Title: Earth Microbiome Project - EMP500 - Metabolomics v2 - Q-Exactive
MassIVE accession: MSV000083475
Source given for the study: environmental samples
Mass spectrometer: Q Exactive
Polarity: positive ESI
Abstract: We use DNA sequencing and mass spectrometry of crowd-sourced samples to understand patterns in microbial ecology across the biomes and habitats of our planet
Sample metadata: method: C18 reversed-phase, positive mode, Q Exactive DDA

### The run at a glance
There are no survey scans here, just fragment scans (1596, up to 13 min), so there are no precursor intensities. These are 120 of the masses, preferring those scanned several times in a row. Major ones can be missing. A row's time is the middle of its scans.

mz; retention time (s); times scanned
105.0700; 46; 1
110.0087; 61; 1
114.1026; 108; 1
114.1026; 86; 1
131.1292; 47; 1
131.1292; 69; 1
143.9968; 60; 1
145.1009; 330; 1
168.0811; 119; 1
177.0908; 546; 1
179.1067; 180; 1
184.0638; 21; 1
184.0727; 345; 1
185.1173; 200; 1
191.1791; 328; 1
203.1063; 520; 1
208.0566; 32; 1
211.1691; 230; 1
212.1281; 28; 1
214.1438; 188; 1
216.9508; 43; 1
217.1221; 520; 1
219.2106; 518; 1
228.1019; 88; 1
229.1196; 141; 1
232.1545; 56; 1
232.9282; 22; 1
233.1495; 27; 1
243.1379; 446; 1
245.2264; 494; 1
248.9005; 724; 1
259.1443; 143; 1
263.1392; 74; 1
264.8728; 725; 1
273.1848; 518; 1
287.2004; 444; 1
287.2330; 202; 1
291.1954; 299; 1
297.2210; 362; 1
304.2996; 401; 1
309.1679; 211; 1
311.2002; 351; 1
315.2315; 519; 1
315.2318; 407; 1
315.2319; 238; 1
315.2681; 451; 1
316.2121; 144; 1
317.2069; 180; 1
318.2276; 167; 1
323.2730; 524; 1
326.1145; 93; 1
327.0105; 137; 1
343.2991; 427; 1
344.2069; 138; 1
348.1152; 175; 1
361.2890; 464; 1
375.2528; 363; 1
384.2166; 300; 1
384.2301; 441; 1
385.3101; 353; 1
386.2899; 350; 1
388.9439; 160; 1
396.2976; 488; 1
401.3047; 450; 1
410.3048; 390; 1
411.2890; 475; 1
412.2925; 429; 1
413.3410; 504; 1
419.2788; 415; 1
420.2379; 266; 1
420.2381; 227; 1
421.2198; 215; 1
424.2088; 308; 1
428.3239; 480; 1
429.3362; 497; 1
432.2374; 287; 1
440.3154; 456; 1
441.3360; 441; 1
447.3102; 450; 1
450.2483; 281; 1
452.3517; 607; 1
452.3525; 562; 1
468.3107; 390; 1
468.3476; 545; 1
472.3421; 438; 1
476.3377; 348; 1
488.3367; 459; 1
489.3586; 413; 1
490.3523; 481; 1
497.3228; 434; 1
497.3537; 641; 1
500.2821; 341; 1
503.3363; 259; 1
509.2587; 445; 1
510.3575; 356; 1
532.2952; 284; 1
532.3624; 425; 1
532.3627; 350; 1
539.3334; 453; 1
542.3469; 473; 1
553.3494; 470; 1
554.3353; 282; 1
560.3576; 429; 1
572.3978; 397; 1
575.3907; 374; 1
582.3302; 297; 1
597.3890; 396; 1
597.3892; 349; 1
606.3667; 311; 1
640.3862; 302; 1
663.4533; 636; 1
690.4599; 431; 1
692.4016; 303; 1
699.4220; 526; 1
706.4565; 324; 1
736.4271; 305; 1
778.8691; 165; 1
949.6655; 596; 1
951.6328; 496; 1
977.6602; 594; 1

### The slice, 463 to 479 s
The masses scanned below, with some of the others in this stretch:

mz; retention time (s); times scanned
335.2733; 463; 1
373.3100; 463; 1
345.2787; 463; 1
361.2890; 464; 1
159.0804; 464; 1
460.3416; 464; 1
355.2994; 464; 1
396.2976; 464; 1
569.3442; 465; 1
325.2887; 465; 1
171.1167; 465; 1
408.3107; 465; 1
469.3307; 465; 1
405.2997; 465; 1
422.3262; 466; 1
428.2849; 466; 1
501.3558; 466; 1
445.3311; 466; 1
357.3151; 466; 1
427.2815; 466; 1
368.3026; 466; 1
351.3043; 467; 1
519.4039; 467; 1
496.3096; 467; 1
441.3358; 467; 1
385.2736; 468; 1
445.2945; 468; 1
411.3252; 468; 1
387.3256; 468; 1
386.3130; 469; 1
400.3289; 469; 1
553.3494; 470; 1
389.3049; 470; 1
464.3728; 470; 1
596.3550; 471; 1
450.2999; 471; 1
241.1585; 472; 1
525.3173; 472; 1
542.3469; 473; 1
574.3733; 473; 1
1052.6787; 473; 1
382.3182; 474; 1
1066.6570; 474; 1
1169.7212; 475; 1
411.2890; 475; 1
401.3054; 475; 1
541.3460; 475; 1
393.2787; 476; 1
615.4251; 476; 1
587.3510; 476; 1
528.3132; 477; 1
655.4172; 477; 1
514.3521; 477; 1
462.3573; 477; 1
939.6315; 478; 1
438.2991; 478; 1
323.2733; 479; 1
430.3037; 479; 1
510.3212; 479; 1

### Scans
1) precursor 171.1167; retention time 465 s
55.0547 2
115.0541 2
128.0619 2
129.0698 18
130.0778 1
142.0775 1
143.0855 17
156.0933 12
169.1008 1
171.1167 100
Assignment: The ion is C13H15+.
Assigned peaks:
- m/z 55.0547 C4H7+
- m/z 115.0541 C9H7+ loss of C4H8
- m/z 128.0619 C10H8+•
- m/z 129.0698 C10H9+ loss of C3H6
- m/z 143.0855 C11H11+ loss of C2H4
- m/z 156.0933 C12H12+•
- m/z 171.1167 C13H15+ (precursor)

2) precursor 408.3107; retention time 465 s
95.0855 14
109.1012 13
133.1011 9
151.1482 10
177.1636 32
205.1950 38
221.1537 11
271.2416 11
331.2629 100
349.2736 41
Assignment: Ion C24H42NO4+, likely [M+NH4]+ of C24H38O4; structure open.
Assigned peaks:
- m/z 95.0855 C7H11+
- m/z 109.1012 C8H13+
- m/z 151.1482 C11H19+
- m/z 177.1636 C13H21+
- m/z 205.1950 C15H25+
- m/z 221.1537 C14H21O2+
- m/z 271.2416 C20H31+
- m/z 331.2629 C22H35O2+ loss of C2H7NO2
- m/z 349.2736 C22H37O3+ loss of C2H5NO

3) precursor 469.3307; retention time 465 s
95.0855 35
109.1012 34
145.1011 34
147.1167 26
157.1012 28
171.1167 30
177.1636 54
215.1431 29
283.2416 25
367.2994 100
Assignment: The ion is C30H45O4+.
Assigned peaks:
- m/z 95.0855 C7H11+
- m/z 109.1012 C8H13+
- m/z 145.1011 C11H13+
- m/z 147.1167 C11H15+
- m/z 157.1012 C12H13+
- m/z 171.1167 C13H15+
- m/z 177.1636 C13H21+
- m/z 215.1431 C15H19O+
- m/z 283.2416 C21H31+
- m/z 367.2994 C26H39O+

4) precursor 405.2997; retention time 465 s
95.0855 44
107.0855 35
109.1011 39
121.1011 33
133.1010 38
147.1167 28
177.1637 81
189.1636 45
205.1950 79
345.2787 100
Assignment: The ion is C25H41O4+.
Assigned peaks:
- m/z 95.0855 C7H11+
- m/z 107.0855 C8H11+
- m/z 109.1011 C8H13+
- m/z 147.1167 C11H15+
- m/z 177.1637 C13H21+
- m/z 189.1636 C14H21+
- m/z 205.1950 C15H25+
- m/z 345.2787 C23H37O2+ loss of C2H4O2

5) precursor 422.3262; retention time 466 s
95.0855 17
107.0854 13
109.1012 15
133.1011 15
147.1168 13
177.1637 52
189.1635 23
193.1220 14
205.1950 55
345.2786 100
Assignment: The ion is C25H44NO4+.
Assigned peaks:
- m/z 95.0855 C7H11+
- m/z 107.0854 C8H11+
- m/z 109.1012 C8H13+
- m/z 147.1168 C11H15+
- m/z 177.1637 C13H21+
- m/z 189.1635 C14H21+
- m/z 193.1220 C12H17O2+
- m/z 205.1950 C15H25+
- m/z 345.2786 C23H37O2+ loss of C2H7NO2

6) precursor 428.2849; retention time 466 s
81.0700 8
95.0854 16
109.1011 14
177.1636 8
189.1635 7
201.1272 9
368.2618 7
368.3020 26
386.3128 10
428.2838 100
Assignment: Small ions: 109.1011 C8H13+, 95.0854 C7H11+, 81.0700 C6H9+. Formula: undetermined. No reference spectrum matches.

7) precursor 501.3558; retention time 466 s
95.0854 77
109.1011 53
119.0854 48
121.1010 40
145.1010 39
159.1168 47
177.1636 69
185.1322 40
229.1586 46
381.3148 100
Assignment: The ion is C31H49O5+.
Assigned peaks:
- m/z 95.0854 C7H11+
- m/z 109.1011 C8H13+
- m/z 119.0854 C9H11+
- m/z 145.1010 C11H13+
- m/z 159.1168 C12H15+
- m/z 177.1636 C13H21+
- m/z 185.1322 C14H17+
- m/z 229.1586 C16H21O+
- m/z 381.3148 C27H41O+

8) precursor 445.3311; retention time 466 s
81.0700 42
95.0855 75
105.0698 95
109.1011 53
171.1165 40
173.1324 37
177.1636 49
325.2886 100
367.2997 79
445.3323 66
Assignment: The ion is C28H45O4+.
Assigned peaks:
- m/z 81.0700 C6H9+
- m/z 95.0855 C7H11+
- m/z 105.0698 C8H9+
- m/z 109.1011 C8H13+
- m/z 171.1165 C13H15+
- m/z 173.1324 C13H17+
- m/z 177.1636 C13H21+
- m/z 325.2886 C24H37+
- m/z 367.2997 C26H39O+ loss of C2H6O3
- m/z 445.3323 C28H45O4+ (precursor)

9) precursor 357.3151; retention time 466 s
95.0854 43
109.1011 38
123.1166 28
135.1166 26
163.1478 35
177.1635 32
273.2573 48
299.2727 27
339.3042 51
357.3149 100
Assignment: The ion is C25H41O+.
Assigned peaks:
- m/z 95.0854 C7H11+
- m/z 109.1011 C8H13+
- m/z 163.1478 C12H19+
- m/z 177.1635 C13H21+
- m/z 273.2573 C20H33+ loss of C5H8O
- m/z 299.2727 C22H35+ loss of C3H6O
- m/z 339.3042 C25H39+ loss of H2O
- m/z 357.3149 C25H41O+ (precursor)

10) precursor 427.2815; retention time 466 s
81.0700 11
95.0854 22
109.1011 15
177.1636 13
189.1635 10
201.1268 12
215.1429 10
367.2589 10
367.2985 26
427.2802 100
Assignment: The ion is C25H40NaO4+. This ion alone may not settle the call.
Assigned peaks:
- m/z 81.0700 C6H9+
- m/z 95.0854 C7H11+
- m/z 109.1011 C8H13+
- m/z 177.1636 C13H21+
- m/z 189.1635 C14H21+
- m/z 201.1268 C14H17O+
- m/z 215.1429 C15H19O+
- m/z 427.2802 C25H40NaO4+ (precursor)

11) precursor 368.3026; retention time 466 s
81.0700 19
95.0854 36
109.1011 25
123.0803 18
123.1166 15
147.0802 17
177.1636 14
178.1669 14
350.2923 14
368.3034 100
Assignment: Losses from the precursor: H2O to 350.2923. Small ions: 123.0803 C8H11O+, 109.1011 C8H13+, 95.0854 C7H11+, 81.0700 C6H9+. Formula: undetermined. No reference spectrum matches.

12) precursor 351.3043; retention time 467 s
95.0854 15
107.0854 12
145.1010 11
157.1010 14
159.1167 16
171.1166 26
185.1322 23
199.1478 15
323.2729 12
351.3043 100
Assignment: Tentative composition C26H39+.
Assigned peaks:
- m/z 95.0854 C7H11+
- m/z 107.0854 C8H11+
- m/z 145.1010 C11H13+
- m/z 157.1010 C12H13+
- m/z 159.1167 C12H15+
- m/z 171.1166 C13H15+
- m/z 185.1322 C14H17+
- m/z 199.1478 C15H19+
- m/z 323.2729 C24H35+ loss of C2H4
- m/z 351.3043 C26H39+ (precursor)

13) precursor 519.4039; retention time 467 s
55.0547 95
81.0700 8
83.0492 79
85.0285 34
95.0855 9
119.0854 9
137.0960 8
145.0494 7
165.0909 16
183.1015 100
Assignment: The ion is C32H55O5+.
Assigned peaks:
- m/z 55.0547 C4H7+
- m/z 81.0700 C6H9+
- m/z 83.0492 C5H7O+
- m/z 85.0285 C4H5O2+
- m/z 95.0855 C7H11+
- m/z 119.0854 C9H11+
- m/z 137.0960 C9H13O+
- m/z 145.0494 C6H9O4+
- m/z 165.0909 C10H13O2+
- m/z 183.1015 C10H15O3+

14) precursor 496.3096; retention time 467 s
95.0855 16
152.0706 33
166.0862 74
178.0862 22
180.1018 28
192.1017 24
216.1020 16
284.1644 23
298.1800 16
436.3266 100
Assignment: Small ions: 152.0706 C8H10NO2+, 95.0855 C7H11+. Tentative formulas, best first: C23H46NO10+ 0.13. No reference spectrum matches.

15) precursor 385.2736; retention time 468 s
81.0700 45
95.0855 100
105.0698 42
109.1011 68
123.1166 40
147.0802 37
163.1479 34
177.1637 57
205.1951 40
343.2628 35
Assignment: The ion is C25H37O3+.
Assigned peaks:
- m/z 81.0700 C6H9+
- m/z 95.0855 C7H11+
- m/z 105.0698 C8H9+
- m/z 109.1011 C8H13+
- m/z 147.0802 C10H11O+
- m/z 163.1479 C12H19+
- m/z 177.1637 C13H21+
- m/z 205.1951 C15H25+
- m/z 343.2628 C23H35O2+ loss of C2H2O

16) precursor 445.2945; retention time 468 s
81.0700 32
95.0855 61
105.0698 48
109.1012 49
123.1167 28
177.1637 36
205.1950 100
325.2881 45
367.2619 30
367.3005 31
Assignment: The ion is C27H41O5+.
Assigned peaks:
- m/z 81.0700 C6H9+
- m/z 95.0855 C7H11+
- m/z 105.0698 C8H9+
- m/z 109.1012 C8H13+
- m/z 177.1637 C13H21+
- m/z 205.1950 C15H25+
- m/z 325.2881 C24H37+
- m/z 367.2619 C25H35O2+ loss of C2H6O3
- m/z 367.3005 C26H39O+ loss of CH2O4

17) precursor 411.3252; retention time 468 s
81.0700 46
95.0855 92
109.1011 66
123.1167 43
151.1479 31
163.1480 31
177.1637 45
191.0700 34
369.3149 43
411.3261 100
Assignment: The ion is C28H43O2+.
Possible structures for C28H44O3 [M+H-H2O]+ (probability):
- Ergosterol peroxide, CC(C)C(C)C=CC(C)C1CCC2C1(C)CCC1C23C=CC2(CC(O)CCC12C)OO3 0.22
- not listed 0.78
Assigned peaks:
- m/z 81.0700 C6H9+
- m/z 95.0855 C7H11+
- m/z 109.1011 C8H13+
- m/z 151.1479 C11H19+
- m/z 163.1480 C12H19+
- m/z 177.1637 C13H21+
- m/z 369.3149 C26H41O+ loss of C2H2O
- m/z 411.3261 C28H43O2+ (precursor)

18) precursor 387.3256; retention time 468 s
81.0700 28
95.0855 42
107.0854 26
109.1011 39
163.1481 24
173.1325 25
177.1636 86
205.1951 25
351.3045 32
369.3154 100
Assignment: The ion is C26H43O2+.
Assigned peaks:
- m/z 81.0700 C6H9+
- m/z 95.0855 C7H11+
- m/z 107.0854 C8H11+
- m/z 109.1011 C8H13+
- m/z 163.1481 C12H19+
- m/z 173.1325 C13H17+
- m/z 177.1636 C13H21+
- m/z 205.1951 C15H25+
- m/z 351.3045 C26H39+ loss of 2 H2O
- m/z 369.3154 C26H41O+ loss of H2O

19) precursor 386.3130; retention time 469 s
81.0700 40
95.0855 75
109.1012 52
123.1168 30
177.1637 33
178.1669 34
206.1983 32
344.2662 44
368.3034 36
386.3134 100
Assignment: The ion is C26H41O2+. What was isolated is the M+1 isotope of that ion.

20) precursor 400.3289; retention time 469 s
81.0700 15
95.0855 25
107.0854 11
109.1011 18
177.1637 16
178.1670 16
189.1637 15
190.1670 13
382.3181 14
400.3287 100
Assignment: The ion is C27H43O2+. Class: Steroids and steroid derivatives. What was isolated is the M+1 isotope of that ion.

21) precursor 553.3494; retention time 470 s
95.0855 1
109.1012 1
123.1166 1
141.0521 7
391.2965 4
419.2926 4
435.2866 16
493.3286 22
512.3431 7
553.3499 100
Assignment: Tentative composition C32H50NaO6+.
Possible structures for C32H50O6 [M+Na]+ (probability):
- CC(=O)OC1CC2C(C)(C(=O)O)C(O)CCC23CC32CCC3(C)C(C(C)CC=CC(C)(C)O)CCC3(C)C12 0.13
- not listed 0.87
Assigned peaks:
- m/z 95.0855 C7H11+
- m/z 109.1012 C8H13+
- m/z 141.0521 C5H10NaO3+
- m/z 391.2965 C26H40NaO+
- m/z 419.2926 C27H40NaO2+
- m/z 435.2866 C27H40NaO3+
- m/z 493.3286 C30H46NaO4+ loss of C2H4O2
- m/z 553.3499 C32H50NaO6+ (precursor)

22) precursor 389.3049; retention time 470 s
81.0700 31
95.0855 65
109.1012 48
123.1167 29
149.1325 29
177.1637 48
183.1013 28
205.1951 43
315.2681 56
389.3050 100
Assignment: The ion is C25H41O3+.
Assigned peaks:
- m/z 81.0700 C6H9+
- m/z 95.0855 C7H11+
- m/z 109.1012 C8H13+
- m/z 149.1325 C11H17+
- m/z 177.1637 C13H21+
- m/z 183.1013 C10H15O3+
- m/z 205.1951 C15H25+
- m/z 315.2681 C22H35O+ loss of C3H6O2
- m/z 389.3050 C25H41O3+ (precursor)

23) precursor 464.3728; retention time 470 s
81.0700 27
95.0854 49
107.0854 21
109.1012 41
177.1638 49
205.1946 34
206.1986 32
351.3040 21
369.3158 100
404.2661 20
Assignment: [M+NH4]+ of C28H46O4; a weak lead is CCC1(C)CCCC2(C)C1CCC1(C)C3CC(O)C(C(C)=O)CC3(C)C(OC(C)=O)CC21 or something close to it.
Possible structures for C28H46O4 [M+NH4]+ (probability):
- CCC1(C)CCCC2(C)C1CCC1(C)C3CC(O)C(C(C)=O)CC3(C)C(OC(C)=O)CC21 0.26
- not listed 0.74
Assigned peaks:
- m/z 81.0700 C6H9+
- m/z 95.0854 C7H11+
- m/z 107.0854 C8H11+
- m/z 109.1012 C8H13+
- m/z 177.1638 C13H21+
- m/z 205.1946 C15H25+
- m/z 351.3040 C26H39+
- m/z 369.3158 C26H41O+

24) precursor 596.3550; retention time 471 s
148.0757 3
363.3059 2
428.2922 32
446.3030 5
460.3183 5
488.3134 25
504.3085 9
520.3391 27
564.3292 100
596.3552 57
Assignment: Ion C33H51NNaO7+, likely [M+Na]+ of C33H51NO7; structure open.
Assigned peaks:
- m/z 428.2922 C28H39NNaO+
- m/z 446.3030 C28H41NNaO2+
- m/z 460.3183 C29H43NNaO2+
- m/z 488.3134 C30H43NNaO3+
- m/z 504.3085 C30H43NNaO4+ loss of C3H8O3
- m/z 520.3391 C31H47NNaO4+ loss of C2H4O3
- m/z 564.3292 C32H47NNaO6+ loss of CH4O
- m/z 596.3552 C33H51NNaO7+ (precursor)

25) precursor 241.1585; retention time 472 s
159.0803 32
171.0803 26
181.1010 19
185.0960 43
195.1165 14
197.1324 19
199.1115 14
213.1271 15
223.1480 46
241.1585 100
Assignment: The ion is C17H21O+.
Assigned peaks:
- m/z 159.0803 C11H11O+ loss of C6H10
- m/z 171.0803 C12H11O+ loss of C5H10
- m/z 181.1010 C14H13+ loss of C3H8O
- m/z 185.0960 C13H13O+ loss of C4H8
- m/z 195.1165 C15H15+ loss of C2H6O
- m/z 197.1324 C15H17+ loss of C2H4O
- m/z 199.1115 C14H15O+ loss of C3H6
- m/z 213.1271 C15H17O+ loss of C2H4
- m/z 223.1480 C17H19+ loss of H2O
- m/z 241.1585 C17H21O+ (precursor)

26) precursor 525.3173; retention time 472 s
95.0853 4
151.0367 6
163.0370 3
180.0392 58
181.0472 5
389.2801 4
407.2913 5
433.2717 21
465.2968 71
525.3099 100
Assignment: Losses from the precursor: C2H4O2 to 465.2968. Small ions: 95.0853 C7H11+. Formula: undetermined. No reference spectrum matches.

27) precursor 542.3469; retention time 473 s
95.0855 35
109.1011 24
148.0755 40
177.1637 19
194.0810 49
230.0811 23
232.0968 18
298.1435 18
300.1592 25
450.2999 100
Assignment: Ion C32H48NO6+, likely [M+H]+ of C32H47NO6; structure open.
Assigned peaks:
- m/z 95.0855 C7H11+
- m/z 109.1011 C8H13+
- m/z 148.0755 C9H10NO+
- m/z 177.1637 C13H21+
- m/z 194.0810 C10H12NO3+
- m/z 230.0811 C13H12NO3+
- m/z 232.0968 C13H14NO3+
- m/z 298.1435 C18H20NO3+
- m/z 300.1592 C18H22NO3+
- m/z 450.2999 C29H40NO3+ loss of C3H8O3

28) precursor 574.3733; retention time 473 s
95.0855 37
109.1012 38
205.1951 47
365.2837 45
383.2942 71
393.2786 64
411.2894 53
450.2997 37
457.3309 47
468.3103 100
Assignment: Appears at about the same time as scan 24, and together they fit one molecule, C33H51NO7, as [M+Na]+ there and [M+H]+ here. So this ion is probably C33H52NO7+.
Assigned peaks:
- m/z 95.0855 C7H11+
- m/z 109.1012 C8H13+
- m/z 205.1951 C15H25+
- m/z 365.2837 C26H37O+
- m/z 383.2942 C26H39O2+
- m/z 393.2786 C27H37O2+
- m/z 411.2894 C27H39O3+
- m/z 457.3309 C29H45O4+
- m/z 468.3103 C29H42NO4+

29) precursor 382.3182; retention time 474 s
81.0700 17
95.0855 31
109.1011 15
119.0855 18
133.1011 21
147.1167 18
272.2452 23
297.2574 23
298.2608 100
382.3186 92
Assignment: Tentative composition C27H41O+. What was isolated is the M+1 isotope of that ion.

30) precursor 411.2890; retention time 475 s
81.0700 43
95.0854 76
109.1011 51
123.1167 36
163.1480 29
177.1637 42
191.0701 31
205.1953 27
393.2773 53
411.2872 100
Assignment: The ion is C27H39O3+.
Assigned peaks:
- m/z 81.0700 C6H9+
- m/z 95.0854 C7H11+
- m/z 109.1011 C8H13+
- m/z 163.1480 C12H19+
- m/z 177.1637 C13H21+
- m/z 191.0701 C11H11O3+
- m/z 205.1953 C15H25+
- m/z 393.2773 C27H37O2+ loss of H2O
- m/z 411.2872 C27H39O3+ (precursor)

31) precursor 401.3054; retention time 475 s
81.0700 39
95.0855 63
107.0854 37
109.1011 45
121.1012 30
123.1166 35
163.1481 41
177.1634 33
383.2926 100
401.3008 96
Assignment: Small ions: 163.1481 C12H19+, 109.1011 C8H13+, 107.0854 C8H11+, 95.0855 C7H11+, 81.0700 C6H9+. Formula: undetermined. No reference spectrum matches.

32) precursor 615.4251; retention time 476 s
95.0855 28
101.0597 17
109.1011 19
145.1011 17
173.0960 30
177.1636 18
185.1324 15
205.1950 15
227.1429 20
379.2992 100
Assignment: Ion C37H59O7+, likely [M+H]+ of C37H58O7; structure open. Class: Prenol lipids.
Assigned peaks:
- m/z 95.0855 C7H11+
- m/z 101.0597 C5H9O2+
- m/z 109.1011 C8H13+
- m/z 145.1011 C11H13+
- m/z 173.0960 C12H13O+
- m/z 177.1636 C13H21+
- m/z 185.1324 C14H17+
- m/z 205.1950 C15H25+
- m/z 227.1429 C16H19O+
- m/z 379.2992 C27H39O+

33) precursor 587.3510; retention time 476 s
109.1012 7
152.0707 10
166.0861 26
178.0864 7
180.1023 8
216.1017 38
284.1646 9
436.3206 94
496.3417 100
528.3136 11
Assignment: Tentative formulas, best first: C33H51N2O5S+ 0.59. If C33H51N2O5S+: fragments: 528.3136 C31H46NO4S+, 496.3417 C31H46NO4+, 436.3206 C29H42NO2+, 284.1646 C18H22NO2+, 216.1017 C13H14NO2+, 180.1023 C10H14NO2+, 178.0864 C10H12NO2+, 166.0861 C9H12NO2+, 152.0707 C8H10NO2+, 109.1012 C8H13+. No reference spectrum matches.

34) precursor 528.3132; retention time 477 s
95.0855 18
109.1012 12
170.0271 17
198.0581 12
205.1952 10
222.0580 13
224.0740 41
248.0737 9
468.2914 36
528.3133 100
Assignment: Losses from the precursor: C2H4O2 to 468.2914. Tentative formulas, best first: C31H46NO4S+ 0.62. If right, neutral C31H45NO4S, [M+H]+. If C31H46NO4S+: assigned product ions: 468.2914 C29H42NO2S+, 248.0737 C13H14NO2S+, 224.0740 C11H14NO2S+, 222.0580 C11H12NO2S+, 205.1952 C15H25+, 198.0581 C9H12NO2S+, 170.0271 C7H8NO2S+, 109.1012 C8H13+, 95.0855 C7H11+. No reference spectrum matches.

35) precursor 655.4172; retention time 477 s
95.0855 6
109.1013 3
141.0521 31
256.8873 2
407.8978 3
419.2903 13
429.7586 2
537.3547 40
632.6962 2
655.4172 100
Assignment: Ion C37H60NaO8+, likely [M+Na]+ of C37H60O8; structure open. Class: Prenol lipids.
Assigned peaks:
- m/z 95.0855 C7H11+
- m/z 109.1013 C8H13+
- m/z 141.0521 C5H10NaO3+
- m/z 419.2903 C27H40NaO2+
- m/z 537.3547 C32H50NaO5+
- m/z 655.4172 C37H60NaO8+ (precursor)

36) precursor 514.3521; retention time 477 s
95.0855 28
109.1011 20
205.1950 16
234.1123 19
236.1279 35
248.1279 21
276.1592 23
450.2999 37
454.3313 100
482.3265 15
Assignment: Ion C31H48NO5+, likely [M+H]+ of C31H47NO5; structure open.
Assigned peaks:
- m/z 95.0855 C7H11+
- m/z 109.1011 C8H13+
- m/z 205.1950 C15H25+
- m/z 234.1123 C13H16NO3+
- m/z 236.1279 C13H18NO3+
- m/z 248.1279 C14H18NO3+
- m/z 276.1592 C16H22NO3+
- m/z 450.2999 C29H40NO3+
- m/z 454.3313 C29H44NO3+ loss of C2H4O2
- m/z 482.3265 C30H44NO4+ loss of CH4O

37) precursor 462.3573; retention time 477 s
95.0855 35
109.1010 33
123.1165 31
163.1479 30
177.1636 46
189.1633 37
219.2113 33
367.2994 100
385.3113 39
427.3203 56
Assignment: Ion C28H48NO4+, likely [M+NH4]+ of C28H44O4; structure open.
Assigned peaks:
- m/z 95.0855 C7H11+
- m/z 109.1010 C8H13+
- m/z 163.1479 C12H19+
- m/z 177.1636 C13H21+
- m/z 189.1633 C14H21+
- m/z 219.2113 C16H27+
- m/z 367.2994 C26H39O+
- m/z 385.3113 C26H41O2+ loss of C2H7NO2
- m/z 427.3203 C28H43O3+ loss of H2O + NH3

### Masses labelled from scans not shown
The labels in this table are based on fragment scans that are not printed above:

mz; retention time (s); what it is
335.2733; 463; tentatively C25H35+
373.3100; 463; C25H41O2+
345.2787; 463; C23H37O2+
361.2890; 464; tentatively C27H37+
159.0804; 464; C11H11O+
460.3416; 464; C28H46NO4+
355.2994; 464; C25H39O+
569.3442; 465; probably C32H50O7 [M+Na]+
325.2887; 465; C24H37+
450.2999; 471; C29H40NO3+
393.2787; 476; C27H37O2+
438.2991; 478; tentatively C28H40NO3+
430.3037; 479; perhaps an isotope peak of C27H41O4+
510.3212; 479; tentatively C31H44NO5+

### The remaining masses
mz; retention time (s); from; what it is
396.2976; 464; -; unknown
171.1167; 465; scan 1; C13H15+
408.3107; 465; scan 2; probably C24H38O4 [M+NH4]+
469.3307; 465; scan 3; C30H45O4+
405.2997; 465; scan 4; C25H41O4+
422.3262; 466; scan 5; C25H44NO4+
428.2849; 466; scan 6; unknown
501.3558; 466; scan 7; C31H49O5+
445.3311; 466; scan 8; C28H45O4+
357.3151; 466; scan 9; C25H41O+
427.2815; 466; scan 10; probably C25H40NaO4+
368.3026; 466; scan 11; unknown
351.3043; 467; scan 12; tentatively C26H39+
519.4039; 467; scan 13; C32H55O5+
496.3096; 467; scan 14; unknown
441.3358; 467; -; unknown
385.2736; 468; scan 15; C25H37O3+
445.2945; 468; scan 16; C27H41O5+
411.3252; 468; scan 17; C28H43O2+
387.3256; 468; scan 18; C26H43O2+
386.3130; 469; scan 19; perhaps an isotope peak of C26H41O2+
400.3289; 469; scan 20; perhaps an isotope peak of C27H43O2+
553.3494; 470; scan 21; tentatively C32H50NaO6+
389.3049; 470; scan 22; C25H41O3+
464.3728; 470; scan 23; tentatively CCC1(C)CCCC2(C)C1CCC1(C)C3CC(O)C(C(C)=O)CC3(C)C(OC(C)=O)CC21 or an isomer, C28H46O4 [M+NH4]+
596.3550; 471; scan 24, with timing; probably [M+Na]+ of the molecule that gives 574.3733 (C33H51NO7)
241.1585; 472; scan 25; C17H21O+
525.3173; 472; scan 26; unknown
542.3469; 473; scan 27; probably C32H47NO6 [M+H]+
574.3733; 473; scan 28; probably C33H51NO7 [M+H]+
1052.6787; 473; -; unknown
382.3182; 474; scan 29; perhaps an isotope peak of C27H41O+
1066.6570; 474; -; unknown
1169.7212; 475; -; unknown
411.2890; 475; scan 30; C27H39O3+
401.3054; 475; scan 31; unknown
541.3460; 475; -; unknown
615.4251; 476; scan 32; probably C37H58O7 [M+H]+
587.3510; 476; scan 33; unknown
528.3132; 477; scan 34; unknown
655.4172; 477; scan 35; probably C37H60O8 [M+Na]+
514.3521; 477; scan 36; probably C31H47NO5 [M+H]+
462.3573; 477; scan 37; probably C28H44O4 [M+NH4]+
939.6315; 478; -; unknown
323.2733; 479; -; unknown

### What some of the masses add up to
- At 473 s, 2 masses probably come from one molecule, C33H51NO7: 574.3733 [M+H]+ and 596.3550 [M+Na]+.